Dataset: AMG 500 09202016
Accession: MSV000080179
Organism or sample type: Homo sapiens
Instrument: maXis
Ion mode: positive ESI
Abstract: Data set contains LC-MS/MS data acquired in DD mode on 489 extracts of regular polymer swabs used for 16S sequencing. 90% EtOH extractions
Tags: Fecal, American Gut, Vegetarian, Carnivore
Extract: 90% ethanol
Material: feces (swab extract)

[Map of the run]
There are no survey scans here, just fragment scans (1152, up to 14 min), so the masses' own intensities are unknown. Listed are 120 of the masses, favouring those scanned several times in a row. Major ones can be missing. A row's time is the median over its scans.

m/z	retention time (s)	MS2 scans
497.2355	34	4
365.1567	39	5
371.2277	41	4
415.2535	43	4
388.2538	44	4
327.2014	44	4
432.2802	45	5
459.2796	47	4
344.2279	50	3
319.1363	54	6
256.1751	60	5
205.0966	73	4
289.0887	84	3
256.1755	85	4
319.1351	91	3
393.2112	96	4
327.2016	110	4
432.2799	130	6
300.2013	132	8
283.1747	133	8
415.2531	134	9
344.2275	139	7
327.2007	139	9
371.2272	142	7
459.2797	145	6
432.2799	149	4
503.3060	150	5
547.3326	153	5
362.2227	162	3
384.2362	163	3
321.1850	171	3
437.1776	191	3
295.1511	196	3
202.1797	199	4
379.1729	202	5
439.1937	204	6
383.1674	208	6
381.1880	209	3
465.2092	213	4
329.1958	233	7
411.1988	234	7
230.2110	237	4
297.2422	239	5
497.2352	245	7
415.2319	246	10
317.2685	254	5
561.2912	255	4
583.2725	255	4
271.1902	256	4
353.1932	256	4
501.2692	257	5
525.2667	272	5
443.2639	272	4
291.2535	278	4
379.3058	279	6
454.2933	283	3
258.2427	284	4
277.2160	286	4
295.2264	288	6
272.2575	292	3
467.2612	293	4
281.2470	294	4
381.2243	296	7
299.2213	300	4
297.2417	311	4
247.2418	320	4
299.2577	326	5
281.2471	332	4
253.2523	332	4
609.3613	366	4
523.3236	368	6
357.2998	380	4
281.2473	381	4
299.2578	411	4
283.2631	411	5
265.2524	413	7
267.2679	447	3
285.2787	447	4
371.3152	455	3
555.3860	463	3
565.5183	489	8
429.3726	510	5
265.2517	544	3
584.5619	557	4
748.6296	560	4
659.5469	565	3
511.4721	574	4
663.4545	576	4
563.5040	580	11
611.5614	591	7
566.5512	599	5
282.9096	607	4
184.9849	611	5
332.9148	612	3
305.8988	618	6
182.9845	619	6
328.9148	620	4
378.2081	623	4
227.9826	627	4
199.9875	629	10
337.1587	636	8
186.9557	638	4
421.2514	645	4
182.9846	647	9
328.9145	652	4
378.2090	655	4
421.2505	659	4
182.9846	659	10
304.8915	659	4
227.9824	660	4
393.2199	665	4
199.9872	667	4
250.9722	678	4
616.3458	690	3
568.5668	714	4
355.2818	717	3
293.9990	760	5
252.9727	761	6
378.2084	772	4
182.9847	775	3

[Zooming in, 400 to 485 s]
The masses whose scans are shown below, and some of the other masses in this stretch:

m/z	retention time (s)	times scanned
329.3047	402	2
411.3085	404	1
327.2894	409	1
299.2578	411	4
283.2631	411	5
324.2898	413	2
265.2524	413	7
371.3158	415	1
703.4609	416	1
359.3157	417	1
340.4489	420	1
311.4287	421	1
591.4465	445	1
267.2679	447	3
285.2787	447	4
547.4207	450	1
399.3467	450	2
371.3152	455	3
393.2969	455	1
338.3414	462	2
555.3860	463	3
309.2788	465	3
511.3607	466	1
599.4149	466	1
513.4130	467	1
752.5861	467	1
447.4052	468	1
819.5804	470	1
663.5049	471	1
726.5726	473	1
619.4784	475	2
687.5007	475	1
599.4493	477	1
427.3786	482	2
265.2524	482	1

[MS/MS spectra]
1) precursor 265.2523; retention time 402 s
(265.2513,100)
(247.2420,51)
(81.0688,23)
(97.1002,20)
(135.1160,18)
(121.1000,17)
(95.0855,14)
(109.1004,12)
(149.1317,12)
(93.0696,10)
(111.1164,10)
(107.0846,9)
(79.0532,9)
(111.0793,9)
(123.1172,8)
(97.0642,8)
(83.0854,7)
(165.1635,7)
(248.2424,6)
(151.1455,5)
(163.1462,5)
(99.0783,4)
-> Composition C18H33O+; not identified further. Likely class: Fatty Acyls.

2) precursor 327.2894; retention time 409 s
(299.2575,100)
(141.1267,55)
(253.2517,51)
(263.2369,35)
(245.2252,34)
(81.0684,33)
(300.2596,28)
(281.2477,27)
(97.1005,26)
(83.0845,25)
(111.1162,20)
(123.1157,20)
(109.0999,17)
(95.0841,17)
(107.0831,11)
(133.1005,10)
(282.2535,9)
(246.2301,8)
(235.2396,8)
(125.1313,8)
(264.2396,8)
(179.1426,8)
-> Ion C20H39O3+, likely [M+H]+ of C20H38O3; structure open.
Structure candidates for C20H38O3 [M+H]+, most likely first:
  ethyl 10-oxooctadecanoate, CCCCCCCCC(=O)CCCCCCCCC(=O)OCC, p=25%
  none of these, p=75%

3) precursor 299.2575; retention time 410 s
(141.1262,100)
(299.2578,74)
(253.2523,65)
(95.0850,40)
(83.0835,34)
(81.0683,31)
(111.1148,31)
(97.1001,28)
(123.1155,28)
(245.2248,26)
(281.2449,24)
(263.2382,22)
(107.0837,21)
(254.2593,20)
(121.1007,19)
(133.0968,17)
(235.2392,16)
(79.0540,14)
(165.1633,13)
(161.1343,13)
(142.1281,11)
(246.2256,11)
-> Ion C18H35O3+, likely [M+H]+ of C18H34O3; structure open.
Structure candidates for C18H34O3 [M+H]+, most likely first:
  10-Oxooctadecanoic acid, CCCCCCCCC(=O)CCCCCCCCC(=O)O, p=26%
  FA 18:1+1O, CCCCCCCCC1OC1CCCCCCCC(=O)O, p=5%
  none of these, p=69%

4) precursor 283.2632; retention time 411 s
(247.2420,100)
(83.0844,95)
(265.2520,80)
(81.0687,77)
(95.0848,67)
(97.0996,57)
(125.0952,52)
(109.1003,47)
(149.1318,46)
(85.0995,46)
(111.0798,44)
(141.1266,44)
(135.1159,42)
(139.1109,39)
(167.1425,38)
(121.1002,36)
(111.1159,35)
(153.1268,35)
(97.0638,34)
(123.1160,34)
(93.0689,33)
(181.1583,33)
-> Composition C18H35O2+; not identified further.

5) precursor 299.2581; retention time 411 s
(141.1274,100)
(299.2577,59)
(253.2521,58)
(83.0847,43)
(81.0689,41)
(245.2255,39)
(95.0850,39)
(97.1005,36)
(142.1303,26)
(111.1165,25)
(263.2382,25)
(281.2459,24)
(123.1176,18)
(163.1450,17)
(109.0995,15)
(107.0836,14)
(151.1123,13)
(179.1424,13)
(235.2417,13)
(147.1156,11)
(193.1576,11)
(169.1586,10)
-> Ion C18H35O3+, likely [M+H]+ of C18H34O3; structure open.
Structure candidates for C18H34O3 [M+H]+, most likely first:
  10-Oxooctadecanoic acid, CCCCCCCCC(=O)CCCCCCCCC(=O)O, p=26%
  FA 18:1+1O, CCCCCCCCC1OC1CCCCCCCC(=O)O, p=5%
  none of these, p=69%

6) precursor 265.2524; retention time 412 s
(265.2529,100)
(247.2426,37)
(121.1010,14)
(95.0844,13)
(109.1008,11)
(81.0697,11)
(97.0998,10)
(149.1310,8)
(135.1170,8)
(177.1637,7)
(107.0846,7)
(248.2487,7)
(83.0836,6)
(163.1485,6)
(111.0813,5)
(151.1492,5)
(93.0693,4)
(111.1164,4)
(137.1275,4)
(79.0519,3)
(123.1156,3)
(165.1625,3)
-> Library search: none. No formula scored well. Small ions: 121.1010 C9H13+, 109.1008 C8H13+, 97.0998 C7H13+, 95.0844 C7H11+, 81.0697 C6H9+.

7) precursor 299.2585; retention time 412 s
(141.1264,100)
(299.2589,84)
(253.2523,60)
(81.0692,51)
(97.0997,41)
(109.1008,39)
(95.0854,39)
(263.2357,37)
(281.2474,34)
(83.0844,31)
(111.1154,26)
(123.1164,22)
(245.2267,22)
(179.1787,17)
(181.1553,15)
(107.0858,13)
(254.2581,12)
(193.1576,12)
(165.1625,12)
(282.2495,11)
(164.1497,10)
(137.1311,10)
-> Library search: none. No formula scored well. Neutral losses: H2O to 281.2474, 2 H2O to 263.2357, CH2O2 to 253.2523, 3 H2O to 245.2267. Small ions: 141.1264 C9H17O+, 109.1008 C8H13+, 95.0854 C7H11+, 83.0844 C6H11+, 81.0692 C6H9+.

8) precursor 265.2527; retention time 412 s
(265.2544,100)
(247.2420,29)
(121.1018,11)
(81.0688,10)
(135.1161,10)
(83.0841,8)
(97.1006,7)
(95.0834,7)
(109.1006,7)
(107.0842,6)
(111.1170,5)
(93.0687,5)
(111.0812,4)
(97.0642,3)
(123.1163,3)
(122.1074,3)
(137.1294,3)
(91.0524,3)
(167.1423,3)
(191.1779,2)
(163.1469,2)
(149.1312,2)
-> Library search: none. No formula scored well. Neutral losses: H2O to 247.2420. Small ions: 135.1161 C10H15+, 109.1006 C8H13+, 107.0842 C8H11+, 97.1006 C7H13+, 81.0688 C6H9+.

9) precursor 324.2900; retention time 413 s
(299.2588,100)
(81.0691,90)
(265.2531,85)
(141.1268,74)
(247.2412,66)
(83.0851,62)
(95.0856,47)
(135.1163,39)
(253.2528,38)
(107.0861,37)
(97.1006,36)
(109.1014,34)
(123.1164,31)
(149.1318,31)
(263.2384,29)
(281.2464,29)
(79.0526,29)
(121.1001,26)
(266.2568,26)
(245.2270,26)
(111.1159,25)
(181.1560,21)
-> Ion formula probably C20H38NO2+. This scan alone may not settle the call.

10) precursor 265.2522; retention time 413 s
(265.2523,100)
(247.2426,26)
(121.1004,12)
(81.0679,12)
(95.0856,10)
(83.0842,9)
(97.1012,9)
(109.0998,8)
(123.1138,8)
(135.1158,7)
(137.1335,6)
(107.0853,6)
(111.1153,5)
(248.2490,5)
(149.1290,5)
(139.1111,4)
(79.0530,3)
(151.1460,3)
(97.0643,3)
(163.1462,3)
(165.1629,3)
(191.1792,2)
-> Composition C18H33O+; not identified further. Likely class: Fatty Acyls.

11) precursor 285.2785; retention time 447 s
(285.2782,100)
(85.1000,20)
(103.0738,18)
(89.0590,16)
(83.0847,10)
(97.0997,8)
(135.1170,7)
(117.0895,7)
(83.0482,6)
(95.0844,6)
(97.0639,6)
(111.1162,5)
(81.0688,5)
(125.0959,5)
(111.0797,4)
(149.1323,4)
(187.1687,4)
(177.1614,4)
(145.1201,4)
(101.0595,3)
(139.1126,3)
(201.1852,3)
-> [M+H]+ of C18H36O2; a weak lead is stearic acid, CCCCCCCCCCCCCCCCCC(=O)O or something close to it. Likely class: Fatty Acyls.

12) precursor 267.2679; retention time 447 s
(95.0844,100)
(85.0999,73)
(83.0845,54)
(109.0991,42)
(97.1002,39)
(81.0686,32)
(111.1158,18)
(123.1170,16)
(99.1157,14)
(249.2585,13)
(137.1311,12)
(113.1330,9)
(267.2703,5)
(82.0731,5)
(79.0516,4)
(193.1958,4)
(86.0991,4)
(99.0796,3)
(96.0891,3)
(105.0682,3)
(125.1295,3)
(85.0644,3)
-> Comes out with scan 11, and together they fit one molecule, C18H36O2, as [M+H]+ there and [M+H-H2O]+ here. So this ion is probably C18H35O+.
Structure candidates for C18H36O2 [M+H-H2O]+, most likely first:
  stearic acid, CCCCCCCCCCCCCCCCCC(=O)O, p=10%
  none of these, p=90%

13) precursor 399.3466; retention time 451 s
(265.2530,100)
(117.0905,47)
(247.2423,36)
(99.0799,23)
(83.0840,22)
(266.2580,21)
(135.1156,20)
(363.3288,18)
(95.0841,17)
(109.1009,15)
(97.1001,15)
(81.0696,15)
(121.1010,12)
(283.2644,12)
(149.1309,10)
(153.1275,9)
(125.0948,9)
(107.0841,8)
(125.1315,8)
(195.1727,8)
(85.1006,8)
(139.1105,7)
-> Ion C24H47O4+, likely [M+H]+ of C24H46O4; structure open.

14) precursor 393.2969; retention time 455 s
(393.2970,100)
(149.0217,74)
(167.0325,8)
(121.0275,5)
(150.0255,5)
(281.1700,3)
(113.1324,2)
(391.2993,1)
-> Ion C22H42NaO4+, likely [M+Na]+ of C22H42O4; structure open.

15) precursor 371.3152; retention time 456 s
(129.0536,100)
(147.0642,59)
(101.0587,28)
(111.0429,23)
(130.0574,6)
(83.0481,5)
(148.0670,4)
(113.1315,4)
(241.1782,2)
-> Comes out with scan 14, and together they fit one molecule, C22H42O4, as [M+Na]+ there and [M+H]+ here. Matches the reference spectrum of Di(2-ethylhexyl) adipate. Formula C22H42O4, ion [M+H]+, structure CCCCC(CC)COC(=O)CCCCC(=O)OCC(CC)CCCC.

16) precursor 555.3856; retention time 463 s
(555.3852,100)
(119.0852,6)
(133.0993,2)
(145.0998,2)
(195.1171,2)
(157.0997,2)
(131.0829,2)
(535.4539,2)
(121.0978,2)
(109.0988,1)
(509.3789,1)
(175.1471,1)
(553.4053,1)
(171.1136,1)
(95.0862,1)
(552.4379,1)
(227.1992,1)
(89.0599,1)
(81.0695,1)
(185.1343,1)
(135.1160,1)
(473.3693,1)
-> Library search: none. No formula scored well. Neutral losses: CH2O2 to 509.3789. Small ions: 157.0997 C12H13+, 145.0998 C11H13+, 119.0852 C9H11+, 89.0599 C4H9O2+, 81.0695 C6H9+. Commonly read as 89.0599 (polyethylene glycol unit), though other structures fit.

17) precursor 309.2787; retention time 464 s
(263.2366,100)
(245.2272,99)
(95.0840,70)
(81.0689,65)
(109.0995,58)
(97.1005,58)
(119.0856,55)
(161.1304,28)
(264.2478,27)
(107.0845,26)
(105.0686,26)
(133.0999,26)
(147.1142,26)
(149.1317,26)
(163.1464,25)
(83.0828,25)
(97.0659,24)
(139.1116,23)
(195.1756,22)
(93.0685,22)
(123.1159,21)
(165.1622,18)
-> Composition C20H37O2+; not identified further. Likely class: Fatty Acyls. This scan alone may not settle the call.

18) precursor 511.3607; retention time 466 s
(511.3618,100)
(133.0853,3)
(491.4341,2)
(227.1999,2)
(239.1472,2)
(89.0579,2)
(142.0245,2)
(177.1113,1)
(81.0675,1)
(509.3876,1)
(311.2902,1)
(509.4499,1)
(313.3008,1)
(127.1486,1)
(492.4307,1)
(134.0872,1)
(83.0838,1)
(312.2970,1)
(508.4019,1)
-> Ion formula probably C29H51O7+. This scan alone may not settle the call.

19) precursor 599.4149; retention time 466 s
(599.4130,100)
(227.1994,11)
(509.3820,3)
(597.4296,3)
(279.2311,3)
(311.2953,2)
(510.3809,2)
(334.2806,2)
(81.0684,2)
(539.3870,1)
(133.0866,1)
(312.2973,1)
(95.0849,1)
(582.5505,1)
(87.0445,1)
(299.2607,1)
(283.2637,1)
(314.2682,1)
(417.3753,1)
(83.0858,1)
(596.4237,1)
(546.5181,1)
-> Ion formula probably C33H59O9+.

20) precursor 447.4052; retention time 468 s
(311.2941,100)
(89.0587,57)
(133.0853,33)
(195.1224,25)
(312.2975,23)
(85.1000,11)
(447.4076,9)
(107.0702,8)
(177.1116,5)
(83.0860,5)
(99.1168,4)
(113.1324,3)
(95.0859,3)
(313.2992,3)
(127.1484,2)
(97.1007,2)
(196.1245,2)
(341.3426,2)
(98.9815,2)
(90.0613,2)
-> Composition C26H55O5+; not identified further. Likely class: Organooxygen compounds.

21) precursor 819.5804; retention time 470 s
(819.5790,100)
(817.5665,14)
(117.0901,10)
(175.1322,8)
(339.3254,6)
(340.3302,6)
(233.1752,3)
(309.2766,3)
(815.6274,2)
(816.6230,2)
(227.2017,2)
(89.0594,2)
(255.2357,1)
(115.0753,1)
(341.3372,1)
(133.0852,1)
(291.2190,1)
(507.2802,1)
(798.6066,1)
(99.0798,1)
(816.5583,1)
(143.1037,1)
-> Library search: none. No formula scored well. Small ions: 133.0852 C6H13O3+, 115.0753 C6H11O2+, 99.0798 C6H11O+, 89.0594 C4H9O2+.

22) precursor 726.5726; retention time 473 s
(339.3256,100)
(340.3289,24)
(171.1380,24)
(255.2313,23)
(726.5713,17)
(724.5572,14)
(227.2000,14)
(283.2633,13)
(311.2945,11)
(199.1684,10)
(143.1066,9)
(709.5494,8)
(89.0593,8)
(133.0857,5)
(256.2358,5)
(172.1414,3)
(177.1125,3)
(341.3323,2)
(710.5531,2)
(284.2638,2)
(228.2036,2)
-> Ion formula probably C38H80NO11+. This scan alone may not settle the call.

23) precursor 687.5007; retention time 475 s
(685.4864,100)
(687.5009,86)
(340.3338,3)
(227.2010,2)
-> Ion formula probably C36H72NaO10+. Another ion of the same compound would help confirm this.

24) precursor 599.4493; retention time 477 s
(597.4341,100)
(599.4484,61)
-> Ion formula probably C32H64NaO8+. Another ion of the same compound would help confirm this.

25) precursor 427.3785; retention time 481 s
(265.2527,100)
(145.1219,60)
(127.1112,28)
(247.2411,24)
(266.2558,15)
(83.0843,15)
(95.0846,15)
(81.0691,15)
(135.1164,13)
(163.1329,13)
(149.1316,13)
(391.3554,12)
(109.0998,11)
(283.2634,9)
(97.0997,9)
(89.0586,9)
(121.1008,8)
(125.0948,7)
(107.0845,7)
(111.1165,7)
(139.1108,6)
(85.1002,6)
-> Ion C26H51O4+, likely [M+H]+ of C26H50O4; structure open. Likely class: Fatty Acyls.
Structure candidates for C26H50O4 [M+H]+, most likely first:
  FAHFA 26:0, CCCCCCCCCC(CCCCCCCC(=O)O)OC(=O)CCCCCCC, p=19%
  12-octanoyloxyoctadecanoic acid, CCCCCCCC(=O)OC(CCCCCC)CCCCCCCCCCC(=O)O, p=16%
  none of these, p=65%

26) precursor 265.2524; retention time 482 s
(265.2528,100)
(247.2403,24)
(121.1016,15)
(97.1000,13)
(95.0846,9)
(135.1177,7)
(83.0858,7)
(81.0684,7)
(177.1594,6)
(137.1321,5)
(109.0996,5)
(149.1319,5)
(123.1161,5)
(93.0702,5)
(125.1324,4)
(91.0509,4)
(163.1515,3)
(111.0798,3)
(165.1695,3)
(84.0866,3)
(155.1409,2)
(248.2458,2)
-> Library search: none. No formula scored well. Neutral losses: H2O to 247.2403. Small ions: 149.1319 C11H17+, 137.1321 C10H17+, 123.1161 C9H15+, 97.1000 C7H13+, 95.0846 C7H11+.

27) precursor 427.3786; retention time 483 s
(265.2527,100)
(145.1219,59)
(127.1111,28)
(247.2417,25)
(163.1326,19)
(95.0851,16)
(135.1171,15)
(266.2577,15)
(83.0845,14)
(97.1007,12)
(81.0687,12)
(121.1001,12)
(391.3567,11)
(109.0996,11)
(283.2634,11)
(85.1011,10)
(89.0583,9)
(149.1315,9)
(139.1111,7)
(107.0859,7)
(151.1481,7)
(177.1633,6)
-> Ion C26H51O4+, likely [M+H]+ of C26H50O4; structure open. Likely class: Fatty Acyls.
Structure candidates for C26H50O4 [M+H]+, most likely first:
  FAHFA 26:0, CCCCCCCCCC(CCCCCCCC(=O)O)OC(=O)CCCCCCC, p=19%
  12-octanoyloxyoctadecanoic acid, CCCCCCCC(=O)OC(CCCCCC)CCCCCCCCCCC(=O)O, p=16%
  none of these, p=65%

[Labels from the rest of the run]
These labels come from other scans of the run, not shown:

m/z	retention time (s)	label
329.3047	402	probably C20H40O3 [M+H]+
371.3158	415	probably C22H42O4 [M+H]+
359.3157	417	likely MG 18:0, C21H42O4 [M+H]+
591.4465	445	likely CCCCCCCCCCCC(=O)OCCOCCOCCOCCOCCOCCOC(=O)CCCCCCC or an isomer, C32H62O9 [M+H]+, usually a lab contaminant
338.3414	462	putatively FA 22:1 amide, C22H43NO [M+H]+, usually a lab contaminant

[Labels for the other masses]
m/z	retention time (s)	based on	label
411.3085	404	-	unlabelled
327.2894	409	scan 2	probably C20H38O3 [M+H]+
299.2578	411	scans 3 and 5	probably C18H34O3 [M+H]+
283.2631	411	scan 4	C18H35O2+
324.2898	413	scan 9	tentatively C20H38NO2+
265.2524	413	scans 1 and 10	C18H33O+
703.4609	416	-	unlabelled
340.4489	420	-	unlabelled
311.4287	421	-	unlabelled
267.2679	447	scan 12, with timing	probably [M+H-H2O]+ of the molecule that gives 285.2787 (tentatively stearic acid or an isomer)
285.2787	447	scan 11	tentatively stearic acid or an isomer, C18H36O2 [M+H]+
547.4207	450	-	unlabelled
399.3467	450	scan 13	probably C24H46O4 [M+H]+
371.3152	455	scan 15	putatively Di(2-ethylhexyl) adipate, C22H42O4 [M+H]+, usually a lab contaminant
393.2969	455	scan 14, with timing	probably [M+Na]+ of the molecule that gives 371.3152 (putatively Di(2-ethylhexyl) adipate), usually a lab contaminant
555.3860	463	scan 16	unlabelled
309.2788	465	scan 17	probably C20H37O2+
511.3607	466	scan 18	tentatively C29H51O7+
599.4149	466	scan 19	tentatively C33H59O9+
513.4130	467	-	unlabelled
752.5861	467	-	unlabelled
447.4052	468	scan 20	C26H55O5+
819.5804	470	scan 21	unlabelled
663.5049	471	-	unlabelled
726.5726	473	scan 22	tentatively C38H80NO11+
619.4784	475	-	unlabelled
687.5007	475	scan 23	tentatively C36H72NaO10+
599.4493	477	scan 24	tentatively C32H64NaO8+
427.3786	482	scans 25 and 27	probably C26H50O4 [M+H]+
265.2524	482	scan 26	unlabelled

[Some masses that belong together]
- At 447 s, 2 masses probably come from one molecule, tentatively stearic acid or an isomer (C18H36O2): 285.2787 [M+H]+ and 267.2679 [M+H-H2O]+.
- At 455 s, 2 masses probably come from one molecule, putatively Di(2-ethylhexyl) adipate (C22H42O4), usually a lab contaminant: 371.3152 [M+H]+ and 393.2969 [M+Na]+.